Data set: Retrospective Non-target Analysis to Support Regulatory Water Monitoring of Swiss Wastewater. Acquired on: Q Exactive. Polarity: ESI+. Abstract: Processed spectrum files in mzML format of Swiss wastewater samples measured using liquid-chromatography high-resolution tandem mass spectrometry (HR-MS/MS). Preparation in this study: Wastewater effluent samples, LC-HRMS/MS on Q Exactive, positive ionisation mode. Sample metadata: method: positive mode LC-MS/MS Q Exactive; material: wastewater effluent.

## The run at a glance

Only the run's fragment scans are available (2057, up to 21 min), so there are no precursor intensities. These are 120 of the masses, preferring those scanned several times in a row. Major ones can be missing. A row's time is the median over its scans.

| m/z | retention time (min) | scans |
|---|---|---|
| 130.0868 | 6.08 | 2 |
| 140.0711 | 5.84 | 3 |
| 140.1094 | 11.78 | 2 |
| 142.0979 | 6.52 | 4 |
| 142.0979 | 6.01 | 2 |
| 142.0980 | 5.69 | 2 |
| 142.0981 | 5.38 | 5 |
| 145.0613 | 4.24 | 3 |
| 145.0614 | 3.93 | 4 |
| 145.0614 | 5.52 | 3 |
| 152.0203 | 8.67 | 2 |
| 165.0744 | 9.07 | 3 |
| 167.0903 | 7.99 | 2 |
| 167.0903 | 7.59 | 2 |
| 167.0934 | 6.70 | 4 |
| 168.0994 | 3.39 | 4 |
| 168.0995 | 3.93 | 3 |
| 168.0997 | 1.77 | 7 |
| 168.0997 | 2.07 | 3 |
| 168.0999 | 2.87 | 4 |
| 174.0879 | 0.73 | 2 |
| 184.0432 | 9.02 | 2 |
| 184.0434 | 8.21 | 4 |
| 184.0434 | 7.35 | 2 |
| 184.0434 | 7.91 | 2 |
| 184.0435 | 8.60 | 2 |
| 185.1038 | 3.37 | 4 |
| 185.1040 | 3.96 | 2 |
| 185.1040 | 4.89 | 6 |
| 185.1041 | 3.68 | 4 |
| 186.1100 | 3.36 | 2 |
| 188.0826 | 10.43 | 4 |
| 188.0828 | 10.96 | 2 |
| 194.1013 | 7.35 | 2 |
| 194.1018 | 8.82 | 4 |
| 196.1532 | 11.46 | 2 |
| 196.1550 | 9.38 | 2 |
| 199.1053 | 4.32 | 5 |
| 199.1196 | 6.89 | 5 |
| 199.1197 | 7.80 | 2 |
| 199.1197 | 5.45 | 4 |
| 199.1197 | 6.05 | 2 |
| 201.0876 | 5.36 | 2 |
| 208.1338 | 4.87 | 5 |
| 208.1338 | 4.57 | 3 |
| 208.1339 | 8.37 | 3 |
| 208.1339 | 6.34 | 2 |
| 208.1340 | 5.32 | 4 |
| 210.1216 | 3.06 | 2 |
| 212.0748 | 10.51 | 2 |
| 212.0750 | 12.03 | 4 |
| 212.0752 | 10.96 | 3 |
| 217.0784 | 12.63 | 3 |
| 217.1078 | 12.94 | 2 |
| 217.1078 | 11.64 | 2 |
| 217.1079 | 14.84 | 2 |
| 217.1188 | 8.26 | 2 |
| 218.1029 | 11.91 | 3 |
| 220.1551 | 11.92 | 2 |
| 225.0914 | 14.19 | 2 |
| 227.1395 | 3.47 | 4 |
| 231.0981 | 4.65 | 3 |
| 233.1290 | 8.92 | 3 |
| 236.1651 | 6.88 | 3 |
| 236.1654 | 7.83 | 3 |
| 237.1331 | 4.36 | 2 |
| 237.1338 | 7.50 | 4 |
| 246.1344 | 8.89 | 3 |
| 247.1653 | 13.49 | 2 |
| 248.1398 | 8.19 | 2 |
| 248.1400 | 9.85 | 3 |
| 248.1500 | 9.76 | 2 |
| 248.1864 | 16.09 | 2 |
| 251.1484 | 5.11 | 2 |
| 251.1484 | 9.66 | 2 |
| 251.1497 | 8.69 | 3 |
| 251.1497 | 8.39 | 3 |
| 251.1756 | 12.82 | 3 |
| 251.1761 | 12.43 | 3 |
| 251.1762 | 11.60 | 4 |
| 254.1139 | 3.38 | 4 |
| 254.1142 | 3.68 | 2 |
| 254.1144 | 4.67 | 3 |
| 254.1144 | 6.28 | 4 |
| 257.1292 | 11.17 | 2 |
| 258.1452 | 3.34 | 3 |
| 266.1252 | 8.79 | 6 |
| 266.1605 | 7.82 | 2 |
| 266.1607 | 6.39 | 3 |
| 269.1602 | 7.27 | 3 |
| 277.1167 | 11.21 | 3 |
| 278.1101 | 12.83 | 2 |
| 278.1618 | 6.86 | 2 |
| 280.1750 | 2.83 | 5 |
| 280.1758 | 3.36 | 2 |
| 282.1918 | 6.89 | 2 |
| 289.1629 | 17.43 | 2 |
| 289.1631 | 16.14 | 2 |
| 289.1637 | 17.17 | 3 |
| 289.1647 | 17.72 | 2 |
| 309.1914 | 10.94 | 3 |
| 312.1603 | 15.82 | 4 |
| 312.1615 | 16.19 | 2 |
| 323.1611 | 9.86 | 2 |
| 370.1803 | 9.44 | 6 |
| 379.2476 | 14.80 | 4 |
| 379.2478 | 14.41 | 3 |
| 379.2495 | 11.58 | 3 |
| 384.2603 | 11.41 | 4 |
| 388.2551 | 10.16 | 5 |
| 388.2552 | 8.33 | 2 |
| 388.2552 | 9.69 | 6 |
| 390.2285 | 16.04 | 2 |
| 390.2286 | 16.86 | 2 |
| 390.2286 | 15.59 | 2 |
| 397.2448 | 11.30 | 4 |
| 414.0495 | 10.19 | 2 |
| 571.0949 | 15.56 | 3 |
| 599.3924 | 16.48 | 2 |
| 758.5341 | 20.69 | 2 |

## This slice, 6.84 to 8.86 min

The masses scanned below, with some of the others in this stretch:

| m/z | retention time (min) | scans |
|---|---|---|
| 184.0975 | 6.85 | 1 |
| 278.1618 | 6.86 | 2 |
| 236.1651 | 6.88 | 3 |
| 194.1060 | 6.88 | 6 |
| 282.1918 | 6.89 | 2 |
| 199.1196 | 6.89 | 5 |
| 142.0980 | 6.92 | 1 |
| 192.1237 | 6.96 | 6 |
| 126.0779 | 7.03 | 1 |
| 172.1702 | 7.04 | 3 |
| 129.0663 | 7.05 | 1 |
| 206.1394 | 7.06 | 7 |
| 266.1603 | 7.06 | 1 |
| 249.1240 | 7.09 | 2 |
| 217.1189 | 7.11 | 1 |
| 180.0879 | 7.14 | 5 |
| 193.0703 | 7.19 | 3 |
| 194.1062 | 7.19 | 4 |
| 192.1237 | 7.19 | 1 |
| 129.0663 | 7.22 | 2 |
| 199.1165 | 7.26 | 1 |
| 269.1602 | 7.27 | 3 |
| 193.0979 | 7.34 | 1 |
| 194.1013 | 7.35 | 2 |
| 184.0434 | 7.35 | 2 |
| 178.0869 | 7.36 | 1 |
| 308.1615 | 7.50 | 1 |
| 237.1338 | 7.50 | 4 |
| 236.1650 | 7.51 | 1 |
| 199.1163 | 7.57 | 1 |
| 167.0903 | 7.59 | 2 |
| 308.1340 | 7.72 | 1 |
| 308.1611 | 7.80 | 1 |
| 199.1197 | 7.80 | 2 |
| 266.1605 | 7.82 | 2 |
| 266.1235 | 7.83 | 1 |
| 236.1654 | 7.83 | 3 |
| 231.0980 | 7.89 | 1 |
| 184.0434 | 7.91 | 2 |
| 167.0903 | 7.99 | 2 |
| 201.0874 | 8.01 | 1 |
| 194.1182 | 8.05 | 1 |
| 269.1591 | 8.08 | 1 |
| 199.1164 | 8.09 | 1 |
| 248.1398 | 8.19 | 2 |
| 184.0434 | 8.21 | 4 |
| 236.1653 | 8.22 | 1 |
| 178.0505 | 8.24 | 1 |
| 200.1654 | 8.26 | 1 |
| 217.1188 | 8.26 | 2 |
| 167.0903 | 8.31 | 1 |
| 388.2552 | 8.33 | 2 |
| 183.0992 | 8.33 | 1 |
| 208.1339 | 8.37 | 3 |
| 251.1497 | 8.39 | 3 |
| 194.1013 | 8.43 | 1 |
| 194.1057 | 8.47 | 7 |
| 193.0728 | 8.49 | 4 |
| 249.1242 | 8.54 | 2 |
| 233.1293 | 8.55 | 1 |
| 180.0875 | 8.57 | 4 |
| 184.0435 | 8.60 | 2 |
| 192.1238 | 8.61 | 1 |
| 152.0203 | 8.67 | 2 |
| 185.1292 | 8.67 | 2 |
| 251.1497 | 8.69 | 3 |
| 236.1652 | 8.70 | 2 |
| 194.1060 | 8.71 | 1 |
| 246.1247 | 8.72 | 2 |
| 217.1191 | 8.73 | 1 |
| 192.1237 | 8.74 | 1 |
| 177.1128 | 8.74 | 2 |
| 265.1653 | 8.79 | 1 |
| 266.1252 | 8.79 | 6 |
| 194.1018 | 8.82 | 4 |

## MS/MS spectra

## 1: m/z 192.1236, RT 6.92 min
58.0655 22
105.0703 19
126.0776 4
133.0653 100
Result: Ion formula probably C8H18NO4+. The call may need more than this one scan.

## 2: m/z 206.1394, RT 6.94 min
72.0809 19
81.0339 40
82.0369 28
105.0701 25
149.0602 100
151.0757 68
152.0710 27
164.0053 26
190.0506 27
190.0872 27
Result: By mass alone: 72.0809 C4H10N+.

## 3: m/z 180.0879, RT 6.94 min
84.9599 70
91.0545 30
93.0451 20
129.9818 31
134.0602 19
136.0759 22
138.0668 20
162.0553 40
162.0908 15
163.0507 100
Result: By mass alone: 138.0668 C6H8N3O+, 136.0759 C8H10NO+, 134.0602 C8H8NO+, 93.0451 C5H5N2+.

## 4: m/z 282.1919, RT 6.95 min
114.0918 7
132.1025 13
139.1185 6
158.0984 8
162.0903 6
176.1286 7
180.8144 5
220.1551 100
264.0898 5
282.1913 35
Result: [M+H]+ of C12H27NO6; best candidate, uncertain: 2-[2-[bis[2-(2-hydroxyethoxy)ethyl]amino]ethoxy]ethanol, OCCOCCN(CCOCCO)CCOCCO. Estimated probability 0.60.
Assigned peaks:
- m/z 114.0918 C6H12NO+
- m/z 132.1025 C6H14NO2+
- m/z 176.1286 C8H18NO3+
- m/z 220.1551 C10H22NO4+ (loss of C2H6O2)
- m/z 282.1913 precursor
Structure candidates for C12H27NO6 [M+H]+, most likely first:
- 2-[2-[bis[2-(2-hydroxyethoxy)ethyl]amino]ethoxy]ethanol, OCCOCCN(CCOCCO)CCOCCO, p=60%
- 1-[1-[bis[1-(1-hydroxyethoxy)ethyl]amino]ethoxy]ethanol, CC(O)OC(C)N(C(C)OC(C)O)C(C)OC(C)O, p=6%
- not listed, p=34%

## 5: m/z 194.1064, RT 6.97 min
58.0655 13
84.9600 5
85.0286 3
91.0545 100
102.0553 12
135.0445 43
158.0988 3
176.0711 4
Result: By mass alone: 58.0655 C3H8N+.

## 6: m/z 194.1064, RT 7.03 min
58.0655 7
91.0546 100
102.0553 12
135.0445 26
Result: By mass alone: 58.0655 C3H8N+.

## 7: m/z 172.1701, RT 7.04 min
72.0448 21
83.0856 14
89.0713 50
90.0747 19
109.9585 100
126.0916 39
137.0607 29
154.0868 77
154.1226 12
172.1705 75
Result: Ion C10H22NO+, likely [M+H]+ of C10H21NO; structure open.

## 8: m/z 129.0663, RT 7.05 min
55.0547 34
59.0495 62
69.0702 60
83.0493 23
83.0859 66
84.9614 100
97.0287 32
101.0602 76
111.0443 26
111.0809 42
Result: Ion formula C5H9N2O2+; adduct and structure open.

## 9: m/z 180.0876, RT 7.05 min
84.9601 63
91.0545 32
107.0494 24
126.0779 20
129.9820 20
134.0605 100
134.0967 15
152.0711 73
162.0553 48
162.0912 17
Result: Unassigned.

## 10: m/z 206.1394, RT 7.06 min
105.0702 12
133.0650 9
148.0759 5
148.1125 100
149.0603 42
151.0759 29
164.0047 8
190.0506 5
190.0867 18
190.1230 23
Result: Unassigned.

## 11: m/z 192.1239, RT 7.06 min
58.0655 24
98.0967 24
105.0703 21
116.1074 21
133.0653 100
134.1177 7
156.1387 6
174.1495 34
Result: Ion formula probably C8H18NO4+. The call may need more than this one scan.

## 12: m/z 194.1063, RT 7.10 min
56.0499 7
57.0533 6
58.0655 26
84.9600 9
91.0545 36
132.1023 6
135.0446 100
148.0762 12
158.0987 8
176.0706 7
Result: By mass alone: 58.0655 C3H8N+, 56.0499 C3H6N+.

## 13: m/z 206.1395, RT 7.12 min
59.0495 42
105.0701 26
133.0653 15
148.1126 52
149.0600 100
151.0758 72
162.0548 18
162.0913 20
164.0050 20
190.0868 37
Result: By mass alone: 59.0495 C3H7O+.

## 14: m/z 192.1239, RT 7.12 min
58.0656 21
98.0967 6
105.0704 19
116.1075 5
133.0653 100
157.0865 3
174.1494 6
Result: By mass alone: 116.1075 C6H14NO+, 98.0967 C6H12N+, 58.0656 C3H8N+.

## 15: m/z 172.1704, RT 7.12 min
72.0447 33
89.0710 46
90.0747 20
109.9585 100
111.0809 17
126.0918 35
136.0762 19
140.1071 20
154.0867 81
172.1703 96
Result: Ion C10H22NO+, likely [M+H]+ of C10H21NO; structure open.

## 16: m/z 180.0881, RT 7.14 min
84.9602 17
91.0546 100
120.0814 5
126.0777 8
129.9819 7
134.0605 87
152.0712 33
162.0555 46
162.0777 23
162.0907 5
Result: Mass differences fit H2O to 162.0777. By mass alone: 162.0777 C7H8N5+, 152.0712 C8H10NO2+.

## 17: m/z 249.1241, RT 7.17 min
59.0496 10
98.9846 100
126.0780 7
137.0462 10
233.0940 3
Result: By mass alone: 59.0496 C3H7O+.

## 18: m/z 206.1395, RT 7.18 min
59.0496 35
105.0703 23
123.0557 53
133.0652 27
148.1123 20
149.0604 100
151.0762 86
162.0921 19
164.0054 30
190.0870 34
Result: By mass alone: 59.0496 C3H7O+.

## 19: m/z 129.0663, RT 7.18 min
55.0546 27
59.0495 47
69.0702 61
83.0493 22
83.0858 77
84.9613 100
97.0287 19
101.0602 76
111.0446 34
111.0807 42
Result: Ion formula C5H9N2O2+; adduct and structure open.

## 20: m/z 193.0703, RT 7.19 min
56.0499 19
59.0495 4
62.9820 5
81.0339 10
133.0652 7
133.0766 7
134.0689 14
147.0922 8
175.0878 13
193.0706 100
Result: By mass alone: 81.0339 C5H5O+, 59.0495 C3H7O+, 56.0499 C3H6N+.

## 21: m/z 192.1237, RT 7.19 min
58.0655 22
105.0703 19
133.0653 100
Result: Ion formula probably C8H18NO4+. The call may need more than this one scan.

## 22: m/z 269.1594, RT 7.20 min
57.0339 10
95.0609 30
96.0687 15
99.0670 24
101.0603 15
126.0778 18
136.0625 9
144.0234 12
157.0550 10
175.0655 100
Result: Ion formula probably C11H25O7+. This scan alone may not settle the call. Some main peaks are unassigned, so the spectrum may be mixed.

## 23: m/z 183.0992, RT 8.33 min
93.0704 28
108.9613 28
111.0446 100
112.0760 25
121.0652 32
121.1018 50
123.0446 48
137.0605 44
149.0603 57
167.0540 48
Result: By mass alone: 137.0605 C8H9O2+, 123.0446 C7H7O2+, 112.0760 C6H10NO+, 111.0446 C6H7O2+.

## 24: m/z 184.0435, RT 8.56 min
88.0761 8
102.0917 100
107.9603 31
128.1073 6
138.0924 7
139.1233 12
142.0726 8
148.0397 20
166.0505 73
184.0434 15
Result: No annotation.

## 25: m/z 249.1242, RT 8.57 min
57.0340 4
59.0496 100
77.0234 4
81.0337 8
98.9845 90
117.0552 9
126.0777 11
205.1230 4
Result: By mass alone: 117.0552 C5H9O3+, 81.0337 C5H5O+, 59.0496 C3H7O+.

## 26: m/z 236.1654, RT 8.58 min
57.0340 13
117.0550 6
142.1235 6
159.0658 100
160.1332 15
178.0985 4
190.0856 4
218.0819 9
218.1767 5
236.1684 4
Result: By mass alone: 142.1235 C8H16NO+, 57.0340 C3H5O+.

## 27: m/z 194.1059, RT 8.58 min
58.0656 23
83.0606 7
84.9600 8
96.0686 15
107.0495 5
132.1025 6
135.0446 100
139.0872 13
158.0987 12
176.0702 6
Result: By mass alone: 139.0872 C7H11N2O+, 58.0656 C3H8N+.

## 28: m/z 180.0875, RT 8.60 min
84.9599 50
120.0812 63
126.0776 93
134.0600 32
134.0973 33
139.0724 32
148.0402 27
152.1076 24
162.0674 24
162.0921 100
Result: By mass alone: 134.0600 C8H8NO+.

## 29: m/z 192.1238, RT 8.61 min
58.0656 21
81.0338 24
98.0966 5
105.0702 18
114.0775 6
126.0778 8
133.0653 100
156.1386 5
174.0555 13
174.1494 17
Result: Ion formula probably C8H18NO4+. The call may need more than this one scan.

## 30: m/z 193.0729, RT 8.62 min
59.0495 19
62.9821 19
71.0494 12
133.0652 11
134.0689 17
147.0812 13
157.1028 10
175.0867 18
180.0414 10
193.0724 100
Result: Ion formula probably C8H9N4O2+. This scan alone may not settle the call.

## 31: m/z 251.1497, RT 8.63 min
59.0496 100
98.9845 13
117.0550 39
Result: Ion C11H23O6+, likely [M+H]+ of C11H22O6; structure open. Estimated probability 0.84.
Assigned peaks:
- m/z 59.0496 C3H7O+
- m/z 117.0550 C5H9O3+

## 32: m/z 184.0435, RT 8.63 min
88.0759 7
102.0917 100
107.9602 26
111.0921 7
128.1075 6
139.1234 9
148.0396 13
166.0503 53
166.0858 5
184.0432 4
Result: No annotation.

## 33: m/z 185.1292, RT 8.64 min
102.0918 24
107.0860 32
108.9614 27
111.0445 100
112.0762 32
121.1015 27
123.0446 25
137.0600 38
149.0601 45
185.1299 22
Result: Ion formula probably C9H17N2O2+. Estimated probability 0.89.
Assigned peaks:
- m/z 102.0918 C5H12NO+ (loss of C4H5NO)
- m/z 107.0860 C8H11+ (loss of CH6N2O2)
- m/z 111.0445 C6H7O2+ (loss of C3H10N2)
- m/z 112.0762 C6H10NO+ (loss of C3H7NO)
- m/z 185.1299 precursor

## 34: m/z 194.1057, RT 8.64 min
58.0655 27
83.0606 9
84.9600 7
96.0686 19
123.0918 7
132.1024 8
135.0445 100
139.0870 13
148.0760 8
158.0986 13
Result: By mass alone: 139.0870 C7H11N2O+, 123.0918 C7H11N2+, 83.0606 C4H7N2+, 58.0655 C3H8N+.

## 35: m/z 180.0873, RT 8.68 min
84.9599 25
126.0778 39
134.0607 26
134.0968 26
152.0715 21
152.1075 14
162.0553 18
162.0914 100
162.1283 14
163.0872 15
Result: No confident match or formula.

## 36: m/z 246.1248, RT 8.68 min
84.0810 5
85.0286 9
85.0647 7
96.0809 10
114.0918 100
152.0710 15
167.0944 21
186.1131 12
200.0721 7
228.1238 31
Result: By mass alone: 152.0710 C8H10NO2+, 114.0918 C6H12NO+, 96.0809 C6H10N+, 85.0647 C5H9O+, 85.0286 C4H5O2+.

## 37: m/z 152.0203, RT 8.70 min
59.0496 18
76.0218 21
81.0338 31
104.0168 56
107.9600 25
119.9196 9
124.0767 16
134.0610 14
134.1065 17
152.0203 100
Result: Mass differences fit CH4S to 104.0168.

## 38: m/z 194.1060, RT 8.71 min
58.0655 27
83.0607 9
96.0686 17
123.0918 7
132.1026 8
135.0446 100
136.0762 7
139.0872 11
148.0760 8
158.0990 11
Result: By mass alone: 139.0872 C7H11N2O+, 136.0762 C8H10NO+, 123.0918 C7H11N2+, 83.0607 C4H7N2+, 58.0655 C3H8N+.

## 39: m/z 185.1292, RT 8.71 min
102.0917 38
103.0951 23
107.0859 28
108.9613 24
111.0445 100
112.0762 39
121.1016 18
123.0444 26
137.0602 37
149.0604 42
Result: Ion formula probably C9H17N2O2+. Estimated probability 0.89.
Assigned peaks:
- m/z 102.0917 C5H12NO+ (loss of C4H5NO)
- m/z 107.0859 C8H11+ (loss of CH6N2O2)
- m/z 111.0445 C6H7O2+ (loss of C3H10N2)
- m/z 112.0762 C6H10NO+ (loss of C3H7NO)

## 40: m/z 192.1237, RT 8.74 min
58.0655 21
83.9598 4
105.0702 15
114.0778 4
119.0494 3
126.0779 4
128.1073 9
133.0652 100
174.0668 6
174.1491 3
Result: Ion formula probably C8H18NO4+. The call may need more than this one scan.

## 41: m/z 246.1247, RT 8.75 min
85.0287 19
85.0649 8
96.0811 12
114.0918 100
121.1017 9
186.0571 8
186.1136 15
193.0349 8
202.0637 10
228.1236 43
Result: By mass alone: 121.1017 C9H13+, 114.0918 C6H12NO+, 96.0811 C6H10N+, 85.0649 C5H9O+, 85.0287 C4H5O2+.

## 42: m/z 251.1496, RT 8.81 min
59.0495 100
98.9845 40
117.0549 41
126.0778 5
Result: Ion C11H23O6+, likely [M+H]+ of C11H22O6; structure open. Estimated probability 0.84.
Assigned peaks:
- m/z 59.0495 C3H7O+
- m/z 117.0549 C5H9O3+

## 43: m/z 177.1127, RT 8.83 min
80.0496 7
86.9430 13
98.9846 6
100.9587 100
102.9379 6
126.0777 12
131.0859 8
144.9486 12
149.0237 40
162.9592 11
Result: By mass alone: 80.0496 C5H6N+.

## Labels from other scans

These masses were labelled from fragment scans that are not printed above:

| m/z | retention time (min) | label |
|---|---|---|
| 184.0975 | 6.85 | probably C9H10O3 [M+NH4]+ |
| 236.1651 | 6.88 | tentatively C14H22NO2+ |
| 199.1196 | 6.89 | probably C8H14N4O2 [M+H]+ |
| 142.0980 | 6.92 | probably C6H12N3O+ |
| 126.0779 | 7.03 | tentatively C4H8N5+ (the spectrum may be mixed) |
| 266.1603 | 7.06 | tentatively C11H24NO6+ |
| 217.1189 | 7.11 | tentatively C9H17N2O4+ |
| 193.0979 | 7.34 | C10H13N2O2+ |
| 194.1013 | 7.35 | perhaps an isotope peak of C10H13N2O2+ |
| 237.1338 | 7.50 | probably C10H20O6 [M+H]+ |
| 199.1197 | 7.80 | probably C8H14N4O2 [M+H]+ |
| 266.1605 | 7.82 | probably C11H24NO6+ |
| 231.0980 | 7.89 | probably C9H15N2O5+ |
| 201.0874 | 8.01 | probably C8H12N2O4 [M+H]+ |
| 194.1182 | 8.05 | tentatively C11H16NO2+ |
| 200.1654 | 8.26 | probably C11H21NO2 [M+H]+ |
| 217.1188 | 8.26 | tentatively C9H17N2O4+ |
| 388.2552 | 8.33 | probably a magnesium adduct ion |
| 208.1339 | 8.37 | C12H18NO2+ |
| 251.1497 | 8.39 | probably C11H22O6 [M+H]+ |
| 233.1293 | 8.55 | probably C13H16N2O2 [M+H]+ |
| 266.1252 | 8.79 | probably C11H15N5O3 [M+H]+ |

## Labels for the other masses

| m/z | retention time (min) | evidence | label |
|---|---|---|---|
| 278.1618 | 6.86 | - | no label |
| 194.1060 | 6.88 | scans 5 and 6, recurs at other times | no label (perhaps background, or a peak's tail) |
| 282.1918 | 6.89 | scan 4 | tentatively 2-[2-[bis[2-(2-hydroxyethoxy)ethyl]amino]ethoxy]ethanol, C12H27NO6 [M+H]+, usually a lab contaminant |
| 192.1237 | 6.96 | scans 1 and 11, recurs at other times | tentatively C8H18NO4+ (perhaps background, or a peak's tail) |
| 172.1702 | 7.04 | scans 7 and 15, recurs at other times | probably C10H21NO [M+H]+ (perhaps background, or a peak's tail) |
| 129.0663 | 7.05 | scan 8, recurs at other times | probably C5H9N2O2+ (perhaps background, or a peak's tail) |
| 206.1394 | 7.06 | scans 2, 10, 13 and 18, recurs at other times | no label (perhaps background, or a peak's tail) |
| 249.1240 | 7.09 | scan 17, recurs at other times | no label (perhaps background, or a peak's tail) |
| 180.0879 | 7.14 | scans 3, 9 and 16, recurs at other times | no label (perhaps background, or a peak's tail) |
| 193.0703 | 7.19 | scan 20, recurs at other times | no label (perhaps background, or a peak's tail) |
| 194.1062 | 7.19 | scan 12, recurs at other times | no label (perhaps background, or a peak's tail) |
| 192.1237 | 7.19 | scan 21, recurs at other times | tentatively C8H18NO4+ (perhaps background, or a peak's tail) |
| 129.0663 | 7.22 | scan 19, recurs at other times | probably C5H9N2O2+ (perhaps background, or a peak's tail) |
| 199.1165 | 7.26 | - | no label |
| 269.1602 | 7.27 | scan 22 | tentatively C11H25O7+ (the spectrum may be mixed) |
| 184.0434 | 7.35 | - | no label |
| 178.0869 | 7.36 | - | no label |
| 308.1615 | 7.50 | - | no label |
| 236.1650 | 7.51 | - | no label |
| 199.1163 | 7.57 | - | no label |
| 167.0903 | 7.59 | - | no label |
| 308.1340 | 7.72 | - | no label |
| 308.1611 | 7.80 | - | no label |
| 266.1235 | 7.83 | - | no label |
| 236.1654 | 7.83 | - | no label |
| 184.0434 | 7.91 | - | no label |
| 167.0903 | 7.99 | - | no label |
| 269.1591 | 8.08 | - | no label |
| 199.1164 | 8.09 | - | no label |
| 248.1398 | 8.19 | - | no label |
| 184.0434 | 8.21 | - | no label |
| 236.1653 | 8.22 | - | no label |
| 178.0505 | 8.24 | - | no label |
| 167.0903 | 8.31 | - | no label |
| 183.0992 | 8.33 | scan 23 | no label |
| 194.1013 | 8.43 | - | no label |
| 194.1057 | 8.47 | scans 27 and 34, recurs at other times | no label (perhaps background, or a peak's tail) |
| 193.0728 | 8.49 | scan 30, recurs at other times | tentatively C8H9N4O2+ (perhaps background, or a peak's tail) |
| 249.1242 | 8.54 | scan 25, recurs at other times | no label (perhaps background, or a peak's tail) |
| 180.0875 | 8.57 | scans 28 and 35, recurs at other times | no label (perhaps background, or a peak's tail) |
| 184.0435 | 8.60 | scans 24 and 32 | no label |
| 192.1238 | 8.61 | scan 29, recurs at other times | tentatively C8H18NO4+ (perhaps background, or a peak's tail) |
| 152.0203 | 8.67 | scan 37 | no label |
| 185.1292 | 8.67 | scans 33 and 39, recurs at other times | tentatively C9H17N2O2+ (perhaps background, or a peak's tail) |
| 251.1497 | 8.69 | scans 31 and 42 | probably C11H22O6 [M+H]+ |
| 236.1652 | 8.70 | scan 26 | no label |
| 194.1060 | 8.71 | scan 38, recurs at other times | no label (perhaps background, or a peak's tail) |
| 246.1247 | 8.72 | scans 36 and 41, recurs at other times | no label (perhaps background, or a peak's tail) |
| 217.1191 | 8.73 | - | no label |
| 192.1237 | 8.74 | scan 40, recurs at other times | tentatively C8H18NO4+ (perhaps background, or a peak's tail) |
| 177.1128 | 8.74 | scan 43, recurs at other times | no label (perhaps background, or a peak's tail) |
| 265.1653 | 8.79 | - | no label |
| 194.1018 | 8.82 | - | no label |